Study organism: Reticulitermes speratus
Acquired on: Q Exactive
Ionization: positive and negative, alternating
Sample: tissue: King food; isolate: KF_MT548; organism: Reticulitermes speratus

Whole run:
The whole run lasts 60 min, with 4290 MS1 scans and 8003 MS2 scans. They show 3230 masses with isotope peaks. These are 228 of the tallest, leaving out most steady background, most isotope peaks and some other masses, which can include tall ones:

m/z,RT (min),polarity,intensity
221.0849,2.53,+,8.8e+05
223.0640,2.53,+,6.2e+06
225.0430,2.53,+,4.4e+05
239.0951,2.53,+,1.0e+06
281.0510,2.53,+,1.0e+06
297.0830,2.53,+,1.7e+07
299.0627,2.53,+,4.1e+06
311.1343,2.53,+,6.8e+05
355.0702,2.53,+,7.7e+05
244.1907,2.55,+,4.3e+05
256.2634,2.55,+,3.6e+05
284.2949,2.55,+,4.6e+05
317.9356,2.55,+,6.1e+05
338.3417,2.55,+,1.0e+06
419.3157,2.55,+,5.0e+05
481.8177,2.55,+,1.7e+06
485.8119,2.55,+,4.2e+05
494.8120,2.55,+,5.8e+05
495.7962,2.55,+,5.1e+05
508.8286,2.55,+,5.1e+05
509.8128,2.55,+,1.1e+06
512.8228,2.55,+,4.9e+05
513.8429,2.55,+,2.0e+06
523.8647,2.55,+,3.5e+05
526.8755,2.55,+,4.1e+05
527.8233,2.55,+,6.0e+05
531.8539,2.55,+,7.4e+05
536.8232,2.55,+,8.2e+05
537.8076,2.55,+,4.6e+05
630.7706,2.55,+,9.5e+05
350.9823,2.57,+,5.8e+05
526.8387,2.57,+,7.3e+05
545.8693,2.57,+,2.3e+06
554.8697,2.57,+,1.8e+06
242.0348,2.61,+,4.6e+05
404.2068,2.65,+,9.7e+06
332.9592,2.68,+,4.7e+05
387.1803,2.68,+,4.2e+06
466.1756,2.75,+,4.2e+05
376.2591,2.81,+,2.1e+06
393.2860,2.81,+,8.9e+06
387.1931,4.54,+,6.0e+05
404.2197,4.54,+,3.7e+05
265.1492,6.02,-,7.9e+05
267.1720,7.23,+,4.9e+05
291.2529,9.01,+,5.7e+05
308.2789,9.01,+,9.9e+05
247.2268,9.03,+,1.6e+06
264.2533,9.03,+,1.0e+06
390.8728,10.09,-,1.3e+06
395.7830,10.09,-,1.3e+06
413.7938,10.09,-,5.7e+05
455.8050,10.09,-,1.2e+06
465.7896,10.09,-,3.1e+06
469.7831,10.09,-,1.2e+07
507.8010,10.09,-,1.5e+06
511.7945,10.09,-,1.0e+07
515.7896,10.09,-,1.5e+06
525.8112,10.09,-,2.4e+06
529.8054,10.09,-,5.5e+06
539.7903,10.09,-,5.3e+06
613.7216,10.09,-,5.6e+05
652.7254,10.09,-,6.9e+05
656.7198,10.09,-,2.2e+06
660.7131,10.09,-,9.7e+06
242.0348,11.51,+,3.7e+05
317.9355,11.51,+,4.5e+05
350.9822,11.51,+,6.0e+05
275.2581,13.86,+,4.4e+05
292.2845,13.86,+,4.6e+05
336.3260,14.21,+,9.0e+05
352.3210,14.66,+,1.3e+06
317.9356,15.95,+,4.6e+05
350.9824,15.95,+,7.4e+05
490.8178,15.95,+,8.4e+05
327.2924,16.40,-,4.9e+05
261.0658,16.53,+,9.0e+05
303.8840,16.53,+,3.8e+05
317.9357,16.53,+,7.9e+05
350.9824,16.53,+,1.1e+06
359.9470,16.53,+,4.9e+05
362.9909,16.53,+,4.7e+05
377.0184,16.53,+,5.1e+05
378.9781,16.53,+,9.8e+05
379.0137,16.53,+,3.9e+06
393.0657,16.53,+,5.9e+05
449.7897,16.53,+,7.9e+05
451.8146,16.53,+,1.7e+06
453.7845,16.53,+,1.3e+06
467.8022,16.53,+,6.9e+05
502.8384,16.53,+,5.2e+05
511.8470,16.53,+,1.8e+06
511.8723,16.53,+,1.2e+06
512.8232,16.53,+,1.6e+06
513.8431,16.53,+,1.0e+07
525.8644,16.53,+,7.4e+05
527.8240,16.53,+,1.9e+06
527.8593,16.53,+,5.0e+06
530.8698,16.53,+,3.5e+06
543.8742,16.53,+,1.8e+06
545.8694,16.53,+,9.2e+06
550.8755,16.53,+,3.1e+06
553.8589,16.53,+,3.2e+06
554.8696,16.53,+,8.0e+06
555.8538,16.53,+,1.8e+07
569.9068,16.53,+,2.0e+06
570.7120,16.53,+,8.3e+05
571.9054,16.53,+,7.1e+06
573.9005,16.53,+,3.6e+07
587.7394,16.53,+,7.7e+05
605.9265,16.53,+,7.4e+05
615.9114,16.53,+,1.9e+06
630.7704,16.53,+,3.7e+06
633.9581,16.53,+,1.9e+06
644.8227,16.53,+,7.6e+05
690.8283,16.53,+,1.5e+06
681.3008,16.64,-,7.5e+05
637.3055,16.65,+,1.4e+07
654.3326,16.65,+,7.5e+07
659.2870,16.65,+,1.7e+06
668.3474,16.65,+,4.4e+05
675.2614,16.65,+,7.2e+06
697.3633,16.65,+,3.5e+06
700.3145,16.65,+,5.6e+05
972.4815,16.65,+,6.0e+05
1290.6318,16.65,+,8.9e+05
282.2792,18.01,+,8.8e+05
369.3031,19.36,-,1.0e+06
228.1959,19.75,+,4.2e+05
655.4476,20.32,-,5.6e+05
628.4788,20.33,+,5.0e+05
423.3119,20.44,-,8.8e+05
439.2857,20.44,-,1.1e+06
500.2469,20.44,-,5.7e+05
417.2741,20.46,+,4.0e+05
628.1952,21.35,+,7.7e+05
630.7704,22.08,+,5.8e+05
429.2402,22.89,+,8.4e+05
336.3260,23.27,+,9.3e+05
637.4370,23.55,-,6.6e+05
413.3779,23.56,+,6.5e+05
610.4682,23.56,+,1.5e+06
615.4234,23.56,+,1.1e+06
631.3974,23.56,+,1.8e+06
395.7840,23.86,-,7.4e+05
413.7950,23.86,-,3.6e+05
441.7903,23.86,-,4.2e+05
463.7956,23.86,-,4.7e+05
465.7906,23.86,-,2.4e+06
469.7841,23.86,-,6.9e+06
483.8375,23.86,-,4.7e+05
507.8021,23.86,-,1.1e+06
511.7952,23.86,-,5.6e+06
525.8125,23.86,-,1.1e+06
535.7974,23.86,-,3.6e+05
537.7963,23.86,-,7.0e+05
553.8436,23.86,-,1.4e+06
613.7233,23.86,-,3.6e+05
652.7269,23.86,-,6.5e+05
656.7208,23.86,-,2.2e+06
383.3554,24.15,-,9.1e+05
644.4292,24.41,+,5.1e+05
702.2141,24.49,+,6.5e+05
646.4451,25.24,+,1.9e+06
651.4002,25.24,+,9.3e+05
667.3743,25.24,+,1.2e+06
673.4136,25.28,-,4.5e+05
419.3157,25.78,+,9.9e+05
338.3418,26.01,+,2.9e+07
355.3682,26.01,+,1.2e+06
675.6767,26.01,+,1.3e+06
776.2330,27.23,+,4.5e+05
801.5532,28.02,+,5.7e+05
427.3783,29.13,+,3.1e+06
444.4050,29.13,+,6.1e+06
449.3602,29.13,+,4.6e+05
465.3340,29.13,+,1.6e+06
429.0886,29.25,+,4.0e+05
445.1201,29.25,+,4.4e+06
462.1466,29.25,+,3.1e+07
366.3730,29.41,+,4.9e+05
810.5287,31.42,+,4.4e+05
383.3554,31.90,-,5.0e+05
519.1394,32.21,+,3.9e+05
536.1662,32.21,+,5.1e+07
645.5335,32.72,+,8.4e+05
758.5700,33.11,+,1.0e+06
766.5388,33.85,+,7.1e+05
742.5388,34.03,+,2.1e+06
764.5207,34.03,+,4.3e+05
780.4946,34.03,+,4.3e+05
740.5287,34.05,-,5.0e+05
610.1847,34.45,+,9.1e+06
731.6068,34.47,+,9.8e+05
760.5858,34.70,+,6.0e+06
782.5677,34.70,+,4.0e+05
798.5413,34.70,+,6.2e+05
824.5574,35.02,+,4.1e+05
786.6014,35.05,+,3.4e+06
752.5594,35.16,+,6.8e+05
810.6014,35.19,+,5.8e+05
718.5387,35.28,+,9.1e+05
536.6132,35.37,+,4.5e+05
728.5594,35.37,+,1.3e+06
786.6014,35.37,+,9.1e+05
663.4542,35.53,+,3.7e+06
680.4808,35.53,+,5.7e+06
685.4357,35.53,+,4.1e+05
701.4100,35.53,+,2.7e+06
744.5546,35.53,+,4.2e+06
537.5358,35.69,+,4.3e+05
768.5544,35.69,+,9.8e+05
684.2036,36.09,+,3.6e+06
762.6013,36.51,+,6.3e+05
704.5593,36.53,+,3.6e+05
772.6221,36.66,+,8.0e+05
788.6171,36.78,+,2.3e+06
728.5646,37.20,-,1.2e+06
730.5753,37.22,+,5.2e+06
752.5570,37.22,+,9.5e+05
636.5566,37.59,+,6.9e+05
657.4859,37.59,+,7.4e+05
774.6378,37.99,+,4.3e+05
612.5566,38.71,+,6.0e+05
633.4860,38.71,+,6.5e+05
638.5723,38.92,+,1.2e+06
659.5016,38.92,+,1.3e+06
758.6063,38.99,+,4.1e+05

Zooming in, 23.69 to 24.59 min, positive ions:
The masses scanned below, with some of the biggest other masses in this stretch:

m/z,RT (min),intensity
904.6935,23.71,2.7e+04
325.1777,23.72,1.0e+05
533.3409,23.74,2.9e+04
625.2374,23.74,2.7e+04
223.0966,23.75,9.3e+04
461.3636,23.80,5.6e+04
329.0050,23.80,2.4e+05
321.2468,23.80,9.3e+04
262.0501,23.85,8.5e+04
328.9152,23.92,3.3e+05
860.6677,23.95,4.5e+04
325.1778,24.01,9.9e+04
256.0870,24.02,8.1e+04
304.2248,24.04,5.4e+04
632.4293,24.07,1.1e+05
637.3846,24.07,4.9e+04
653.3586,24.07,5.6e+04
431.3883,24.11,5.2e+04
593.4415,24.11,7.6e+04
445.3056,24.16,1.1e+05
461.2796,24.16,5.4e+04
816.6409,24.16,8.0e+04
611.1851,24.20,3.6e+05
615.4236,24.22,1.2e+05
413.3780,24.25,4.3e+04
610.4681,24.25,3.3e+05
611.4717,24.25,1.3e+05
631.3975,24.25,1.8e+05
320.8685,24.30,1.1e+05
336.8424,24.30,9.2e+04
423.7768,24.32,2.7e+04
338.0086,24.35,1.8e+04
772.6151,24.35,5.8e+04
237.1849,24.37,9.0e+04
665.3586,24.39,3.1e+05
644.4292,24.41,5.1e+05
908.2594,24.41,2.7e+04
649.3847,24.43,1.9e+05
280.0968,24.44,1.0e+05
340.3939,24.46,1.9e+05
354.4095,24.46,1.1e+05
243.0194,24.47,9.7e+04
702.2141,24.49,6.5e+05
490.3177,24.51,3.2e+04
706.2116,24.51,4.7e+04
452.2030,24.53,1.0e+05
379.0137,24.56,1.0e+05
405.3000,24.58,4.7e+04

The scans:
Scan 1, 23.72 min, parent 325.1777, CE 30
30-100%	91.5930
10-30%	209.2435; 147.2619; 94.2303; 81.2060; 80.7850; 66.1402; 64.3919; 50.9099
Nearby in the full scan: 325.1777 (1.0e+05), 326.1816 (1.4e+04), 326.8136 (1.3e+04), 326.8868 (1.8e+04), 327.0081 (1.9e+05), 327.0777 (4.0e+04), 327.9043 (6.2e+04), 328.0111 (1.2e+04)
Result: Ion formula C16H30KO4+; adduct and structure open. Another ion of the same compound would help confirm this. Some main peaks are unassigned, so the spectrum may be mixed.

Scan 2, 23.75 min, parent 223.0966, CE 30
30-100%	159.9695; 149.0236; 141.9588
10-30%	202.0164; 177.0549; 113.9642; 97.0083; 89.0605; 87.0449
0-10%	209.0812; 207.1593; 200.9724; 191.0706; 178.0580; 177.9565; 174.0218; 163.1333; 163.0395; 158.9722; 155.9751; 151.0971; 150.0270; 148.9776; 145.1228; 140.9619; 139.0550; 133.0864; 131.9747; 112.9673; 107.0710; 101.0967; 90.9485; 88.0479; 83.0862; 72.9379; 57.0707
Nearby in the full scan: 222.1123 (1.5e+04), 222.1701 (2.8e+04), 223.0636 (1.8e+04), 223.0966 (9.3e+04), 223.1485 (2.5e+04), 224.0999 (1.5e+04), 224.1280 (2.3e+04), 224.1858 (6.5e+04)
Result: Likely Diethyl phthalate, CCOC(=O)c1ccccc1C(=O)OCC or a close isomer (C12H14O4, [M+H]+). Estimated probability 0.82.
Possible structures for C12H14O4 [M+H]+ (probability): 0.43 Diethyl phthalate, CCOC(=O)c1ccccc1C(=O)OCC | 0.57 something else
Peak assignments: m/z 57.0707 C4H9+ loss of C8H6O4 | m/z 87.0449 C4H7O2+ loss of C8H8O2 | m/z 89.0605 C4H9O2+ loss of C8H6O2 | m/z 107.0710 C4H11O3+ loss of C8H4O | m/z 149.0236 C8H5O3+ loss of C4H10O | m/z 163.0395 C9H7O3+ loss of C3H8O | m/z 177.0549 C10H9O3+ loss of C2H6O | m/z 191.0706 C11H11O3+ loss of CH4O | m/z 209.0812 C11H13O4+ loss of CH2

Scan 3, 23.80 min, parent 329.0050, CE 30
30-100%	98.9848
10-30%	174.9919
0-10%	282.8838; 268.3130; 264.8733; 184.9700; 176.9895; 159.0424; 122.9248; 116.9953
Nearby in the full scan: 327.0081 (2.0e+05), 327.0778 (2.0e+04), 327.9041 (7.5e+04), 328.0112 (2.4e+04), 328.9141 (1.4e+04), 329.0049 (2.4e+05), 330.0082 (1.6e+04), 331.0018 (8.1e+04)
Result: Reads as inorganic or metal-containing ion. A better scan would help confirm this. Estimated probability 0.78.

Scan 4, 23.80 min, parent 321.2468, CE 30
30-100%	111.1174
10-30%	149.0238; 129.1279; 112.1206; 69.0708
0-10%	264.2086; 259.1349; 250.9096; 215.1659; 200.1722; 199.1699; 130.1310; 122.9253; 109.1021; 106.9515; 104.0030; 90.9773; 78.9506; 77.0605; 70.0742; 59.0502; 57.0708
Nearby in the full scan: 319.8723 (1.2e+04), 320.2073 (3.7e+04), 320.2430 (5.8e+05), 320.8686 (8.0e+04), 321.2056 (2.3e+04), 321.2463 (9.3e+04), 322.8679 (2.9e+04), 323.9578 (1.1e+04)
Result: Likely formula C16H30O5 ([M+NH4]+, ion C16H34NO5+). The selected precursor is its M+1 isotope peak. Estimated probability 0.81. The spectrum may be mixed.

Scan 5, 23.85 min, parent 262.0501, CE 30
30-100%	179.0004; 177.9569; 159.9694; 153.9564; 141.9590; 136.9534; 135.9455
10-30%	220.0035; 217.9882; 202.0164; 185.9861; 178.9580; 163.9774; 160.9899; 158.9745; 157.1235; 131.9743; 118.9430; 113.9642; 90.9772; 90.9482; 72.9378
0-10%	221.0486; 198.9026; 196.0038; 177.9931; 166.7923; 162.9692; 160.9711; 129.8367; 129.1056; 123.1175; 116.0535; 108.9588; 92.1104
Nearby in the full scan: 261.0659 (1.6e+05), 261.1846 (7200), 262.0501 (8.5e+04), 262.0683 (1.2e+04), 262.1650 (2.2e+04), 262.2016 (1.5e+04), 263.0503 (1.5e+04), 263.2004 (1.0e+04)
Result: Reads as inorganic or metal-containing ion. Estimated probability 0.80.

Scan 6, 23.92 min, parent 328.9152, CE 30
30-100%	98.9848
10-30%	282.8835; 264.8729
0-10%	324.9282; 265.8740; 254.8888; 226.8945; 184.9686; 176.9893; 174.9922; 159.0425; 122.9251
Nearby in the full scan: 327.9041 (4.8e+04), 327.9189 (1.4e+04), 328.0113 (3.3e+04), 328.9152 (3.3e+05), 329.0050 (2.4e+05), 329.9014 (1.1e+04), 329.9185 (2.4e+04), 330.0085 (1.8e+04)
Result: Reads as inorganic or metal-containing ion. Estimated probability 0.80.

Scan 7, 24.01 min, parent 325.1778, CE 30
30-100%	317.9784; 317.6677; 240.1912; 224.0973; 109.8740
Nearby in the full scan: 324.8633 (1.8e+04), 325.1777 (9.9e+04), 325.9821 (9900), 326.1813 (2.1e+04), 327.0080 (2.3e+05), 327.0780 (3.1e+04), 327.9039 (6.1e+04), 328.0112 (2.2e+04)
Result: Ion formula C16H30KO4+; adduct and structure open. Another ion of the same compound would help confirm this. Some main peaks are unassigned, so the spectrum may be mixed.

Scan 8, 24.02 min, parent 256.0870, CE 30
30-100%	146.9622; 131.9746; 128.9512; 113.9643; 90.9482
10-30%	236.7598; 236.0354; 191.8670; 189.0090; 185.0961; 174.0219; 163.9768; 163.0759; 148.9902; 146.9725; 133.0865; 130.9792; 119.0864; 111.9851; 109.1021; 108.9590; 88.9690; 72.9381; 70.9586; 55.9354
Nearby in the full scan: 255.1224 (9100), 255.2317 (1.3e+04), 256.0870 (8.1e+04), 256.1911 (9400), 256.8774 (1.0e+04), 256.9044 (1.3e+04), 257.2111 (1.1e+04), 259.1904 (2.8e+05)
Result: Reads as iron adduct ion (FeC10H20N2O2+). Estimated probability 0.95.

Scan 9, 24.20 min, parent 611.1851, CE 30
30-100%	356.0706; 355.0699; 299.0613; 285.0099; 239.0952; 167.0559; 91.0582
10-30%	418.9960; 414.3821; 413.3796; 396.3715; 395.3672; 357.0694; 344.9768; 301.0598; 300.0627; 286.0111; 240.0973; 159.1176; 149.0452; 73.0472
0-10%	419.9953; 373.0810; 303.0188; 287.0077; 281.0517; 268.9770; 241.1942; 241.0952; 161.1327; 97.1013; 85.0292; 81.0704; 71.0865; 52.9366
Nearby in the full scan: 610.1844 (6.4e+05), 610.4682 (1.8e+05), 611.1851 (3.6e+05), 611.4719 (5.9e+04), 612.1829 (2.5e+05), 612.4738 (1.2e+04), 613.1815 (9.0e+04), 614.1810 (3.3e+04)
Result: Formula: undetermined. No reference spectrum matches.

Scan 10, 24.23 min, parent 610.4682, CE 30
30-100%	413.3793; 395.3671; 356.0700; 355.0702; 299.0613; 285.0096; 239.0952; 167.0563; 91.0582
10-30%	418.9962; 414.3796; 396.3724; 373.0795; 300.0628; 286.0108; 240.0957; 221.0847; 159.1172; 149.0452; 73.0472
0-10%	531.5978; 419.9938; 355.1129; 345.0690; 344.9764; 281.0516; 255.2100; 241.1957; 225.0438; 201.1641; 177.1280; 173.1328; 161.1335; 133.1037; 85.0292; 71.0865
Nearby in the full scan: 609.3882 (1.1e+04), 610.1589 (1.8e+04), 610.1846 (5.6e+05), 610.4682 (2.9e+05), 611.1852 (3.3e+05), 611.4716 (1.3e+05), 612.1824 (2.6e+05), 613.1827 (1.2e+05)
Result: Reads as siloxane background ion. Estimated probability 0.95. The spectrum may be mixed.

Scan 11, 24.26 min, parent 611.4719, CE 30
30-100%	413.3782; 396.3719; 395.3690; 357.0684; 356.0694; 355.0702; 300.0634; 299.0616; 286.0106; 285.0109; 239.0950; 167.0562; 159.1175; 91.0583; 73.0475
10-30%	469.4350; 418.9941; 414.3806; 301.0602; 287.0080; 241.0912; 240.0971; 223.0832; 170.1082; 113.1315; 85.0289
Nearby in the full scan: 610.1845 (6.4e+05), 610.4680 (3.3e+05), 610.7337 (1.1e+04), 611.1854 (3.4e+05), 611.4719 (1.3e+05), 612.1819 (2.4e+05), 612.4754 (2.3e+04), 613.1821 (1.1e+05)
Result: Formula: undetermined. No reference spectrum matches. The spectrum may be mixed.

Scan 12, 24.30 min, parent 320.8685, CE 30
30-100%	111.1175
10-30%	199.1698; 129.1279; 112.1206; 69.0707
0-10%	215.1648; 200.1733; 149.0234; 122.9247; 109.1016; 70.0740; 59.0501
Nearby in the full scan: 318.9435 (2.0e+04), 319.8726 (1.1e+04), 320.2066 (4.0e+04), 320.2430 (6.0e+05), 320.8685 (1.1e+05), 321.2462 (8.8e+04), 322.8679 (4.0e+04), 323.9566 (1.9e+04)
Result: Formula: undetermined. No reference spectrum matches. The spectrum may be mixed.

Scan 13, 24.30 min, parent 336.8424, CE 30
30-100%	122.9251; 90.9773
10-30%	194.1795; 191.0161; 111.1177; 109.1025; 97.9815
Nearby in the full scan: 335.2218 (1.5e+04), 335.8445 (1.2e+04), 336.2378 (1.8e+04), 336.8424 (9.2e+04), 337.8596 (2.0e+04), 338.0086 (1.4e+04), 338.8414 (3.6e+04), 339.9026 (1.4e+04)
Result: Reads as inorganic or metal-containing ion. Estimated probability 0.80.

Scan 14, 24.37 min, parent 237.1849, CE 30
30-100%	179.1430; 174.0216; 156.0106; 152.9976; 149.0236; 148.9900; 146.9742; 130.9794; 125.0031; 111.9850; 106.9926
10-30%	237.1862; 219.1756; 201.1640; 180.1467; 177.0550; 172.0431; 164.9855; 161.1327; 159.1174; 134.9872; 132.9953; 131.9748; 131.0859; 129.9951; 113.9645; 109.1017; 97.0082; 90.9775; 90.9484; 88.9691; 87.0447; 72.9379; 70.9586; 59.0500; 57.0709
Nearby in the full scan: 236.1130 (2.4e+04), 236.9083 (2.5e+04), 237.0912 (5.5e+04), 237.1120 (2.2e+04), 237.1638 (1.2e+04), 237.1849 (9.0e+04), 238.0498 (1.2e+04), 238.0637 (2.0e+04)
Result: Best ion formula, uncertain: C15H25O2+. Another ion of the same compound would help confirm this. Some main peaks are unassigned, so the spectrum may be mixed. The spectrum may be mixed.

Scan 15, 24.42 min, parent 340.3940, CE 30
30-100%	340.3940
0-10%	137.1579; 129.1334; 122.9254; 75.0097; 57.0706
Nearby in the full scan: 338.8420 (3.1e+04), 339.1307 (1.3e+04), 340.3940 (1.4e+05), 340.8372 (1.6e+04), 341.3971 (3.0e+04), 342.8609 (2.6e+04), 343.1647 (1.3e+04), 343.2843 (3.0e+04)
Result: Ion formula C23H50N+; adduct and structure open. A better scan would help confirm this.

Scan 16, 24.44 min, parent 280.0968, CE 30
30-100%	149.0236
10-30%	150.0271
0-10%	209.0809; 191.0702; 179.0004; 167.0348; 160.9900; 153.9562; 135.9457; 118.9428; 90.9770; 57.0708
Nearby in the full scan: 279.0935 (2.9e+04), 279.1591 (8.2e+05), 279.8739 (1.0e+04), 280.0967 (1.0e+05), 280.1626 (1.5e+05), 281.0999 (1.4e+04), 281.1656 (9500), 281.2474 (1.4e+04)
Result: Tentative formulas, best first: C17H14NO3+, score 0.51. If right, neutral C17H13NO3, [M+H]+. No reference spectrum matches. The spectrum may be mixed.

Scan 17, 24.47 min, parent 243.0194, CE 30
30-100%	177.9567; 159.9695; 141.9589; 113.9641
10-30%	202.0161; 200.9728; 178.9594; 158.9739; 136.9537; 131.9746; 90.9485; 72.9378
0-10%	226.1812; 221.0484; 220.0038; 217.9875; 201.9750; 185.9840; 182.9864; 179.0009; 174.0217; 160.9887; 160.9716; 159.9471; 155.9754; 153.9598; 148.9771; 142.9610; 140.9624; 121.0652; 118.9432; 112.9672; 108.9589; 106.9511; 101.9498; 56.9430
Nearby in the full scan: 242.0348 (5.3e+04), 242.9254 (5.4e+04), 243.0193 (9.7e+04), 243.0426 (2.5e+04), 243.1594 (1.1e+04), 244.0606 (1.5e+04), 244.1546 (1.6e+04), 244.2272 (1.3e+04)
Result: Reads as inorganic or metal-containing ion. Estimated probability 0.80.

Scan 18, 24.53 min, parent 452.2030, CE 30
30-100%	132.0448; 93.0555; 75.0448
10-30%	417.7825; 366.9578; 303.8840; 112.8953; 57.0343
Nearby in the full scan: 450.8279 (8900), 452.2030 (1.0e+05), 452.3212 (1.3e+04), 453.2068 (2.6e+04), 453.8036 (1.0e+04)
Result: Likely formula C21H26N2O8 ([M+NH4]+, ion C21H30N3O8+). A better scan would help confirm this. Estimated probability 0.88.
Possible structures for C21H26N2O8 [M+NH4]+ (probability): 0.17 O=C(Nc1ccc(Cc2ccc(NC(=O)OCC(O)CO)cc2)cc1)OCC(O)CO (in silico) | 0.05 O=C(Nc1ccc(Cc2ccc(NC(=O)OC(CO)CO)cc2)cc1)OC(CO)CO | 0.78 something else
Peak assignments: m/z 57.0343 C3H5O+ | m/z 75.0448 C3H7O2+ | m/z 93.0555 C3H9O3+ | m/z 132.0448 C8H6NO+

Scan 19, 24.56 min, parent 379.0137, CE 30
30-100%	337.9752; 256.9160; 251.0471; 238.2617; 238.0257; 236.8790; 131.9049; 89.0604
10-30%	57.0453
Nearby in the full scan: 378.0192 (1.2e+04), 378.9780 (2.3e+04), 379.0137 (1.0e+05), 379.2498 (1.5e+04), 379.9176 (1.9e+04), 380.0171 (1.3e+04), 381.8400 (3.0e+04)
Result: Reads as inorganic or metal-containing ion. A better scan would help confirm this. Estimated probability 0.78.

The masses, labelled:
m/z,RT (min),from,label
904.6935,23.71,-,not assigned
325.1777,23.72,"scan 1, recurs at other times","probably C16H30KO4+ (the spectrum may be mixed) (perhaps background, or a peak's tail)"
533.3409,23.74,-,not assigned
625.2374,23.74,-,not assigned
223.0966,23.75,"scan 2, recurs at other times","likely Diethyl phthalate or an isomer, C12H14O4 [M+H]+, usually a lab contaminant (perhaps background, or a peak's tail)"
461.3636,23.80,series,"likely an ethoxylated polymer, one of a series 44.026 Da apart in neutral mass"
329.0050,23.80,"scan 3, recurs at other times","probably an inorganic or metal-containing ion (perhaps background, or a peak's tail)"
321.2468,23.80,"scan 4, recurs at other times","perhaps an isotope peak of C16H34NO5+ (perhaps background, or a peak's tail)"
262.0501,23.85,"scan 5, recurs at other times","probably an inorganic or metal-containing ion (perhaps background, or a peak's tail)"
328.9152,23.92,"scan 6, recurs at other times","probably an inorganic or metal-containing ion (perhaps background, or a peak's tail)"
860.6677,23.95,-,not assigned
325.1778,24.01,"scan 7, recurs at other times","probably C16H30KO4+ (the spectrum may be mixed) (perhaps background, or a peak's tail)"
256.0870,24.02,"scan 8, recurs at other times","probably an iron adduct ion (perhaps background, or a peak's tail)"
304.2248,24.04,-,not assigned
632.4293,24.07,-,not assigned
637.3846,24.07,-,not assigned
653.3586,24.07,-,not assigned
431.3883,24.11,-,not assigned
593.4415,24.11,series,"likely an ethoxylated polymer, one of a series 44.026 Da apart in neutral mass"
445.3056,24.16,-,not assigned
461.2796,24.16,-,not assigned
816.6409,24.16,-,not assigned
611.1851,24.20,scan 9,not assigned
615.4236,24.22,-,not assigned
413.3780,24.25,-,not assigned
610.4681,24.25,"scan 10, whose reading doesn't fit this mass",not assigned
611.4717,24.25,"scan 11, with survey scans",probably an isotope peak of 610.4681
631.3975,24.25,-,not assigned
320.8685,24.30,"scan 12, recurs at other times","not assigned (perhaps background, or a peak's tail)"
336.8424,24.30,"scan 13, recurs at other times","probably an inorganic or metal-containing ion (perhaps background, or a peak's tail)"
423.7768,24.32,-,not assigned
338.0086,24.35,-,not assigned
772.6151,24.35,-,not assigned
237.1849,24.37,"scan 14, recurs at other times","tentatively C15H25O2+ (the spectrum may be mixed) (perhaps background, or a peak's tail)"
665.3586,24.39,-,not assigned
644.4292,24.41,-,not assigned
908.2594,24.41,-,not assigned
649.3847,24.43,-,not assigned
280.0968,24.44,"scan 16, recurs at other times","not assigned (perhaps background, or a peak's tail)"
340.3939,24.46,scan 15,probably C23H50N+
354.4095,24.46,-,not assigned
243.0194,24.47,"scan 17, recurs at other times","probably an inorganic or metal-containing ion (perhaps background, or a peak's tail)"
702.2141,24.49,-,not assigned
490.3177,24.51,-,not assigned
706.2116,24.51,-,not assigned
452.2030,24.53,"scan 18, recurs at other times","probably C21H26N2O8 [M+NH4]+ (perhaps background, or a peak's tail)"
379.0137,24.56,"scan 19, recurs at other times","probably an inorganic or metal-containing ion (perhaps background, or a peak's tail)"
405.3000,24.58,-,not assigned